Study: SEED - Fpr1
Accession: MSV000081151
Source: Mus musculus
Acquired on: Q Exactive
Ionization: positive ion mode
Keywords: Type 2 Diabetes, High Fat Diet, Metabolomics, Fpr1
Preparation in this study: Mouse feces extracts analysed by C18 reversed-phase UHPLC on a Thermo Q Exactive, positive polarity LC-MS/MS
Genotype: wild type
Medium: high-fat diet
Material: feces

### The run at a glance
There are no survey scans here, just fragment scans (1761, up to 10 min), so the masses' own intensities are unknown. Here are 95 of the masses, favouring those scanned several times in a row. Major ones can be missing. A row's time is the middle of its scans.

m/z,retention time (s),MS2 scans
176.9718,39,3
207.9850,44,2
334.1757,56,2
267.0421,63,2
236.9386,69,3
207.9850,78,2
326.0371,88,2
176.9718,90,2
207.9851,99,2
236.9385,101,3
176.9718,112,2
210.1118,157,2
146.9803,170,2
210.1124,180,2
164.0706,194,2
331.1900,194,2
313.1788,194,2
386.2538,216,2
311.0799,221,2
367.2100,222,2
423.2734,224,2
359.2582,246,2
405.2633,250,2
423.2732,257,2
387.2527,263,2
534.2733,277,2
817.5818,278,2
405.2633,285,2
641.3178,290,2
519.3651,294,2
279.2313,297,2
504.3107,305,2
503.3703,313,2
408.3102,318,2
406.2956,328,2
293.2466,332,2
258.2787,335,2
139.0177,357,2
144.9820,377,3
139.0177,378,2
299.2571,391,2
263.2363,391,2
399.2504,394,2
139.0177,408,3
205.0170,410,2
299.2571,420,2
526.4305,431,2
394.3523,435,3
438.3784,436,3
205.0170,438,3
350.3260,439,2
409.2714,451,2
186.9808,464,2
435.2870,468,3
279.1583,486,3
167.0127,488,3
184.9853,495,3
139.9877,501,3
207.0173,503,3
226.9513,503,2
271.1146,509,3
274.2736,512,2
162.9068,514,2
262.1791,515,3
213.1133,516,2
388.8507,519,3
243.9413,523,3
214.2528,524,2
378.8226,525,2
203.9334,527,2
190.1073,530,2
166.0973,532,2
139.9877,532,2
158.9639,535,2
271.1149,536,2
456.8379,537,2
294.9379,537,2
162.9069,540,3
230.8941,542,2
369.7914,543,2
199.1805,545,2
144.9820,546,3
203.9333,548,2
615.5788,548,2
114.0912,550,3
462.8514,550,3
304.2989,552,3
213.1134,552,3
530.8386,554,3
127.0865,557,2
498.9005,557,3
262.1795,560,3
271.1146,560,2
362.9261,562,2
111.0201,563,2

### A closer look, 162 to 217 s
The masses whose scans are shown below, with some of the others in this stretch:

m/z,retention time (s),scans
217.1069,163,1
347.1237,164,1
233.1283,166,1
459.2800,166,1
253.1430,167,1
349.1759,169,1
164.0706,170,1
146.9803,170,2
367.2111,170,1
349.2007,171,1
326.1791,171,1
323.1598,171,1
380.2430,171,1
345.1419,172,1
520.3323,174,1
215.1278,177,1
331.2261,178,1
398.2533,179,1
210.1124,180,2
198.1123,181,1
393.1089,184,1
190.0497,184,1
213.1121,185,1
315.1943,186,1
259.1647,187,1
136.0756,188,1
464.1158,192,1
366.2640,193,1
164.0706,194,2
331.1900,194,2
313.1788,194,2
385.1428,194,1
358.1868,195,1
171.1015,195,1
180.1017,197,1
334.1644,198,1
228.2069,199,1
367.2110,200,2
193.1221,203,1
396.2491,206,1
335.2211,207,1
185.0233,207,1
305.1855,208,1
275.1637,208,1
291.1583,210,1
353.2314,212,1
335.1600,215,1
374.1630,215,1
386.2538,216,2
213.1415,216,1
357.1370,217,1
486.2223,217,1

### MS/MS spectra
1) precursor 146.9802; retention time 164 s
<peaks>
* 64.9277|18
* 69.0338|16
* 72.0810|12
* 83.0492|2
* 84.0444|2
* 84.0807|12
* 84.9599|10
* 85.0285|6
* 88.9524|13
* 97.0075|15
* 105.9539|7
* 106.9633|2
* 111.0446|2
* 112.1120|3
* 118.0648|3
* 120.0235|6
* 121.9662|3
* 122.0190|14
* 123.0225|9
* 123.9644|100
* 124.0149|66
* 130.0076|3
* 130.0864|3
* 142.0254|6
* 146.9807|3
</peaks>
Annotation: Not annotated.

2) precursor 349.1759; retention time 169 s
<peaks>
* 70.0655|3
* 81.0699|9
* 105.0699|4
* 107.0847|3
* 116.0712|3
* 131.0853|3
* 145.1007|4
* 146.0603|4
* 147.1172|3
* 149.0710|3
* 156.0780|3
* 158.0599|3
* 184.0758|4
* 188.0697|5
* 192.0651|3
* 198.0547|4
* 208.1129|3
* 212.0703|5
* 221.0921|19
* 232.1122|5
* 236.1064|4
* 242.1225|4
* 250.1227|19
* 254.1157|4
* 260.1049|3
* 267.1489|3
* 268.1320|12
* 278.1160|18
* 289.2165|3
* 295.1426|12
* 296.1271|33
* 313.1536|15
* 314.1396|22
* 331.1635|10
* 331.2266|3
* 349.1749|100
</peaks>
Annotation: Likely metal adduct ion.

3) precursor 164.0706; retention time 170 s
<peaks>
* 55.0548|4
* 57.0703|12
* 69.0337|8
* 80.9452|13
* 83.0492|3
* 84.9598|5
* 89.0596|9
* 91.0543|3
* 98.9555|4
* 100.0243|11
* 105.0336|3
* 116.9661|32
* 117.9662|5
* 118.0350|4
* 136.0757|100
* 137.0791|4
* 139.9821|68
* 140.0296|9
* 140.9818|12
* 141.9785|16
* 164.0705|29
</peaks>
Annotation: Mass differences fit CO to 136.0757. Composition C9H10NO2+; not identified further. This ion alone may not settle the call. Much of the strong signal is not assigned to this ion.

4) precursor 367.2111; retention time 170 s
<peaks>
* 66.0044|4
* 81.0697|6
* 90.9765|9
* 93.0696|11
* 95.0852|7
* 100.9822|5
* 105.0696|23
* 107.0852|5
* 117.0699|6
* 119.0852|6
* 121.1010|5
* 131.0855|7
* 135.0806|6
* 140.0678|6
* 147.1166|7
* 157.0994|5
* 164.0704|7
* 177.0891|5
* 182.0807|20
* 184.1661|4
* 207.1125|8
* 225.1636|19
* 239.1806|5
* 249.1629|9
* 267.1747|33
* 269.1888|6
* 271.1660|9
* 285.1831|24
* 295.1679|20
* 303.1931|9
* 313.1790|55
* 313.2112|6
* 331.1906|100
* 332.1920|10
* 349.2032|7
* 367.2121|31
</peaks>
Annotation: Mass differences fit 2 H2O to 331.1906, 3 H2O to 313.1790. Fragment formulas: 331.1906 C20H27O4+, 313.1790 C20H25O3+. C20H31O6+; most likely C20H30O6 as [M+H]+. No structure assigned.

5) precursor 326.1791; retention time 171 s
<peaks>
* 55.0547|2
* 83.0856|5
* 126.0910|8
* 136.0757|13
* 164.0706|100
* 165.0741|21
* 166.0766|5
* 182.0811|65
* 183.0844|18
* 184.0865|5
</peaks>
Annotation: Small ions: 136.0757 C8H10NO+, 126.0910 C7H12NO+. Ranked ion formulas (unconfirmed): C17H28NO3S+, score 0.14.

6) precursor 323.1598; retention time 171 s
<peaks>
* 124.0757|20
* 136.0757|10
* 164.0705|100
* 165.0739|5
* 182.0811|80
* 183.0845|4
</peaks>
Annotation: Assigned product ions: 182.0811 C9H12NO3+, 164.0705 C9H10NO2+. Ion formula probably C16H23N2O5+.

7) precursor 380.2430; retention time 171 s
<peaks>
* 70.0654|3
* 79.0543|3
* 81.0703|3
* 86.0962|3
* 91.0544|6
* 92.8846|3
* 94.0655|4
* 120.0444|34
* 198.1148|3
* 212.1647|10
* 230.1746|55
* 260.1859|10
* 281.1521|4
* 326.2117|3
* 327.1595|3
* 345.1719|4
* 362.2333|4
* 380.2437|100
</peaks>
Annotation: Assigned product ions: 230.1746 C12H24NO3+, 120.0444 C7H6NO+. Composition C21H34NO5+; not identified further.

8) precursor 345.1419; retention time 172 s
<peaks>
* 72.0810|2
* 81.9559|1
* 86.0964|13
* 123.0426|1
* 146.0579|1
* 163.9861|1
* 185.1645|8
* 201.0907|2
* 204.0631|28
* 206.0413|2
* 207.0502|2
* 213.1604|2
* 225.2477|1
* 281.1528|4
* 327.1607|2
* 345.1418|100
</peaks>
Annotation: Ion formula probably C14H17N8O3+. May be an in-source fragment.

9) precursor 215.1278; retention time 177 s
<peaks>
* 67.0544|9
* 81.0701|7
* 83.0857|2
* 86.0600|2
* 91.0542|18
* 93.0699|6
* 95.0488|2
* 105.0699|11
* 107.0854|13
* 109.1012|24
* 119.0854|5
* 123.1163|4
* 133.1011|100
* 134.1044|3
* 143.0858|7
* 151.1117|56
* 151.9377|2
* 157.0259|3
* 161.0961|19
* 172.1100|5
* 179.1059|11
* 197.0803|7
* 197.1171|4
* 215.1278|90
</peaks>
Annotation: Assigned product ions: 151.1117 C10H15O+, 133.1011 C10H13+, 109.1012 C8H13+. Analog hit: Dodecanedioic acid | O=C(O)CCCCCCCCCCC(=O)O | [M+H]+ | delta -16.0313 | -CH4. (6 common, 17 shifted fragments) So [M+H]+ of C11H18O4. The formula is firmer than the structure.

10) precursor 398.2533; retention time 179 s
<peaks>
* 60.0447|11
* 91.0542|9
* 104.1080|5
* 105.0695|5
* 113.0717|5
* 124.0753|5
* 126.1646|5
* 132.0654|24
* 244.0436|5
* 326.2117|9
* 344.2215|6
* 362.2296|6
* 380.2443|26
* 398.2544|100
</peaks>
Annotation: Fragments: 380.2443 C21H34NO5+, 132.0654 C5H10NO3+, 60.0447 C2H6NO+. C21H36NO6+; most likely C21H35NO6 as [M+H]+. No structure assigned.
Possible structures for C21H35NO6 [M+H]+ (probability):
OCC1NC(C(O)CCCCCCC(O)C(O)Cc2ccccc2)C(O)C1O (in silico) (12%)
OCC1NC(C(O)CCCCCCCC(O)C(O)c2ccccc2)C(O)C1O (in silico) (4%)
OCC1NC(C(O)C(O)CCCCCC(O)CCc2ccccc2)C(O)C1O (in silico) (3%)
other (81%)

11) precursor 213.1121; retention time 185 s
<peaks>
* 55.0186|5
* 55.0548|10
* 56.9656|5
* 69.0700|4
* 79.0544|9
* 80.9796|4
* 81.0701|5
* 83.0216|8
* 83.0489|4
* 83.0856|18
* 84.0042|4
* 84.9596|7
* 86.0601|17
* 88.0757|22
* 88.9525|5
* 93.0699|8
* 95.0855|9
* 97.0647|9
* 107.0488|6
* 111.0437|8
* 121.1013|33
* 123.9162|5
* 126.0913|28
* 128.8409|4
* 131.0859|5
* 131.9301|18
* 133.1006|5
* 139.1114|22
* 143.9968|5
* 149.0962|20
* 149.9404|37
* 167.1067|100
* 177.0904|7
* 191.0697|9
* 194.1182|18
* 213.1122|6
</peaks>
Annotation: Assigned product ions: 167.1067 C10H15O2+, 149.0962 C10H13O+, 139.1114 C9H15O+, 121.1013 C9H13+, 83.0856 C6H11+, 55.0548 C4H7+. C11H17O4+; most likely C11H16O4 as [M+H]+. No structure assigned.
Possible structures for C11H16O4 [M+H]+ (probability):
4-pentyl-3,3a,4,6a-tetrahydrofuro[2,3-c]furan-2,6-dione, CCCCCC1OC(=O)C2OC(=O)CC12 (5%)
Methylenolactocin, C=C1C(=O)OC(CCCCC)C1C(=O)O (4%)
CC1(C)C2CCC1(C)C(C(=O)O)OC2=O (3%)
other (88%)

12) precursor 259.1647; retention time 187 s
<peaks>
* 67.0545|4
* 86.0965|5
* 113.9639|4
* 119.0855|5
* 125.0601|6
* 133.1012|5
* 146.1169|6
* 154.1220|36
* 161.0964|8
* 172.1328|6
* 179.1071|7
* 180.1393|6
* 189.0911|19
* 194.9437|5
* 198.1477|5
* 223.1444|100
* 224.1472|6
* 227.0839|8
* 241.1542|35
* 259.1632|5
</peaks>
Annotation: Assigned product ions: 223.1444 C12H19N2O2+, 154.1220 C9H16NO+. Composition C12H23N2O4+; not identified further.

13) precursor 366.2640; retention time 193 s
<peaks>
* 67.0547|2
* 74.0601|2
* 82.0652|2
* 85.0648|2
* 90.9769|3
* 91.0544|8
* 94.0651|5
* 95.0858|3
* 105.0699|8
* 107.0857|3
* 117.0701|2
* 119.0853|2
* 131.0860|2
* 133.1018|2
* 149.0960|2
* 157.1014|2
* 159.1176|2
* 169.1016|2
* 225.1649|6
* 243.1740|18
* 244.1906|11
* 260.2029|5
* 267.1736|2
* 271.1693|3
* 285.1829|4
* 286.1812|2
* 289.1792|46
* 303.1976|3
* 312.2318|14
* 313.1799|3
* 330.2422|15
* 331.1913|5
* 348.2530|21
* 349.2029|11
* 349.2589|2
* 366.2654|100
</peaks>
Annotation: Fragment formulas: 348.2530 C21H34NO3+, 289.1792 C18H25O3+. C21H36NO4+; most likely C21H35NO4 as [M+H]+. No structure assigned.

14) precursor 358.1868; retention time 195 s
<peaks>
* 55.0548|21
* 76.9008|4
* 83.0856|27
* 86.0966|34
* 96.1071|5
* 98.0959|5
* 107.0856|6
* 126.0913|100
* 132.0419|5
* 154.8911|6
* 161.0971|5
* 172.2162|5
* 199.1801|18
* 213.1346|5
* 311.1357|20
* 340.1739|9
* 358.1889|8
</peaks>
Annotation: Ranked ion formulas (unconfirmed): C17H28NO7+, score 0.69. Under C17H28NO7+: assigned product ions: 126.0913 C7H12NO+, 107.0856 C8H11+, 98.0959 C6H12N+, 86.0966 C5H12N+, 83.0856 C6H11+, 55.0548 C4H7+.

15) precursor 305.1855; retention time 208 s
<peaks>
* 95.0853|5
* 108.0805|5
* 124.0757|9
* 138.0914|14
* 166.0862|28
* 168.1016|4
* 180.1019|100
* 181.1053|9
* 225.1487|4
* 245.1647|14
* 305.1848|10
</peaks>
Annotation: Fragment formulas: 245.1647 C15H21N2O+, 180.1019 C10H14NO2+, 166.0862 C9H12NO2+, 138.0914 C8H12NO+. Composition C17H25N2O3+; not identified further.

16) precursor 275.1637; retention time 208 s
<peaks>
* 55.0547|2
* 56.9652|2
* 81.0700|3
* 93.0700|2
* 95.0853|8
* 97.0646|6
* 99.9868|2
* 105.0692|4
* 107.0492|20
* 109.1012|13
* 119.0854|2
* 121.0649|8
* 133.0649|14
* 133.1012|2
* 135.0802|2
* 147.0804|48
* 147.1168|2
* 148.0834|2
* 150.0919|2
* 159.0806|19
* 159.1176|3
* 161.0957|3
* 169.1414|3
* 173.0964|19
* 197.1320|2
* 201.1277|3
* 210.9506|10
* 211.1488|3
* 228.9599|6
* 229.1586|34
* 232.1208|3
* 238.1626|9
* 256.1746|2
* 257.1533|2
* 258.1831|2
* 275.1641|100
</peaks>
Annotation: Peaks explained: 229.1586 C16H21O+, 173.0964 C12H13O+, 159.0806 C11H11O+, 147.0804 C10H11O+, 133.0649 C9H9O+, 107.0492 C7H7O+. Composition C17H23O3+; not identified further.

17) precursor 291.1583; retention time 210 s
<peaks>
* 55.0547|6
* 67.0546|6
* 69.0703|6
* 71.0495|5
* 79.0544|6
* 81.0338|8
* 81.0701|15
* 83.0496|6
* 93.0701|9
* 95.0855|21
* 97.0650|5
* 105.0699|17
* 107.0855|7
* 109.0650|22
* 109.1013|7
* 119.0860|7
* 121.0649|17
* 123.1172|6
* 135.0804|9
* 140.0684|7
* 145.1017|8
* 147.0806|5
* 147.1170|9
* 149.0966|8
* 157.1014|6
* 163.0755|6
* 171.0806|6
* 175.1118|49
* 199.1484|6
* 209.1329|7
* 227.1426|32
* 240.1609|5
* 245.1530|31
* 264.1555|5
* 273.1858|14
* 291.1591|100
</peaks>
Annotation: Assigned product ions: 227.1426 C16H19O+, 175.1118 C12H15O+. Ion formula probably C17H23O4+.

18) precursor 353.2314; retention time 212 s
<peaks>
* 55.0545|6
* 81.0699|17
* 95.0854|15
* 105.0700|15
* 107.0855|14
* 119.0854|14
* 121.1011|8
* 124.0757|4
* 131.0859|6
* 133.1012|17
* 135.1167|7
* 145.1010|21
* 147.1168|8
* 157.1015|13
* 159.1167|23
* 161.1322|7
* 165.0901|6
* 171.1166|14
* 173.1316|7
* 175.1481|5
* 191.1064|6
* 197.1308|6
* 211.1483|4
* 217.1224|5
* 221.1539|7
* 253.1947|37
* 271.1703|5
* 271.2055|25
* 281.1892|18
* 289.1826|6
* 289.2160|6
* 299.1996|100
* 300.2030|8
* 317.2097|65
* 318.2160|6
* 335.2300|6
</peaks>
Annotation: Fragments: 299.1996 C20H27O2+, 253.1947 C19H25+. C20H33O5+; most likely C20H32O5 as [M+H]+. No structure assigned.

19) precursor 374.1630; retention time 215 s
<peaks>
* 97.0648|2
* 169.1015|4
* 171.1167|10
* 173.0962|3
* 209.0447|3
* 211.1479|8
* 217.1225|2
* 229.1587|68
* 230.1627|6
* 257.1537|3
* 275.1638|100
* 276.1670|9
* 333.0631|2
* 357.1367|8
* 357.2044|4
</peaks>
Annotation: C17H28NO6S+; most likely C17H24O6S as [M+NH4]+. No structure assigned.

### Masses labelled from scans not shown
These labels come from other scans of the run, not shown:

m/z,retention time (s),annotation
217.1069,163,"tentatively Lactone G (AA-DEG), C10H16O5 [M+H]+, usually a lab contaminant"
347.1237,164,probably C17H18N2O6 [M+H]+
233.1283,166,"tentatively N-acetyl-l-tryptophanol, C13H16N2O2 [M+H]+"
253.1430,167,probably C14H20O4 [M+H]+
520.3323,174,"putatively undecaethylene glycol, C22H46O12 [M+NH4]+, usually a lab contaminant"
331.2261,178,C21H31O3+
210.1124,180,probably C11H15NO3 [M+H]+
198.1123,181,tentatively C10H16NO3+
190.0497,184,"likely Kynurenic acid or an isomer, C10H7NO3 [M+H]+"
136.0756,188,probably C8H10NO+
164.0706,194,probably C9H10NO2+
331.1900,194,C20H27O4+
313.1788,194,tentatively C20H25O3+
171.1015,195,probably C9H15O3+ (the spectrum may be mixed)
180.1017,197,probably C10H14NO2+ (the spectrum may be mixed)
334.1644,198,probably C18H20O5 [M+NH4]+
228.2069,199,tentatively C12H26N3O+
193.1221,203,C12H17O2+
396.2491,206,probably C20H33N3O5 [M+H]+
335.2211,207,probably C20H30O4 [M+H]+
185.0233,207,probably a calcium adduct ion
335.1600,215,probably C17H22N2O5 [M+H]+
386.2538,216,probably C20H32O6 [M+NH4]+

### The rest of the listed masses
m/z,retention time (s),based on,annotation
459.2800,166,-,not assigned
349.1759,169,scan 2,probably a metal adduct ion
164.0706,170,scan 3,probably C9H10NO2+ (the spectrum may be mixed)
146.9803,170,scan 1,not assigned
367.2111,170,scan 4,probably C20H30O6 [M+H]+
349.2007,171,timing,probably [M+H-H2O]+ of the molecule that gives 367.2111 (C20H30O6)
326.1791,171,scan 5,not assigned
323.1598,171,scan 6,tentatively C16H23N2O5+
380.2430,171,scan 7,C21H34NO5+
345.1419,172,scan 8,tentatively C14H17N8O3+
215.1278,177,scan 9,probably C11H18O4 [M+H]+
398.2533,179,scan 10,probably C21H35NO6 [M+H]+
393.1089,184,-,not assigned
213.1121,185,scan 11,probably C11H16O4 [M+H]+
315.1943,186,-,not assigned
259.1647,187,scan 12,C12H23N2O4+
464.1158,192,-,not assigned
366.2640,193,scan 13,probably C21H35NO4 [M+H]+
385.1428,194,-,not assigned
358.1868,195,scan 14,not assigned
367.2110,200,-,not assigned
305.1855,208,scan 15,C17H25N2O3+
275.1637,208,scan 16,C17H23O3+
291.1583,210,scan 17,tentatively C17H23O4+
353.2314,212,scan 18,probably C20H32O5 [M+H]+
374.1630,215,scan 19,probably C17H24O6S [M+NH4]+
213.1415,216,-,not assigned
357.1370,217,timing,probably [M+H]+ of the molecule that gives 374.1630 (C17H24O6S)
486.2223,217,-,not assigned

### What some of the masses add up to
- At 170 s, 2 masses probably come from one molecule, C20H30O6: 367.2111 [M+H]+ and 349.2007 [M+H-H2O]+.
- At 215 s, 2 masses probably come from one molecule, C17H24O6S: 374.1630 [M+NH4]+ and 357.1370 [M+H]+.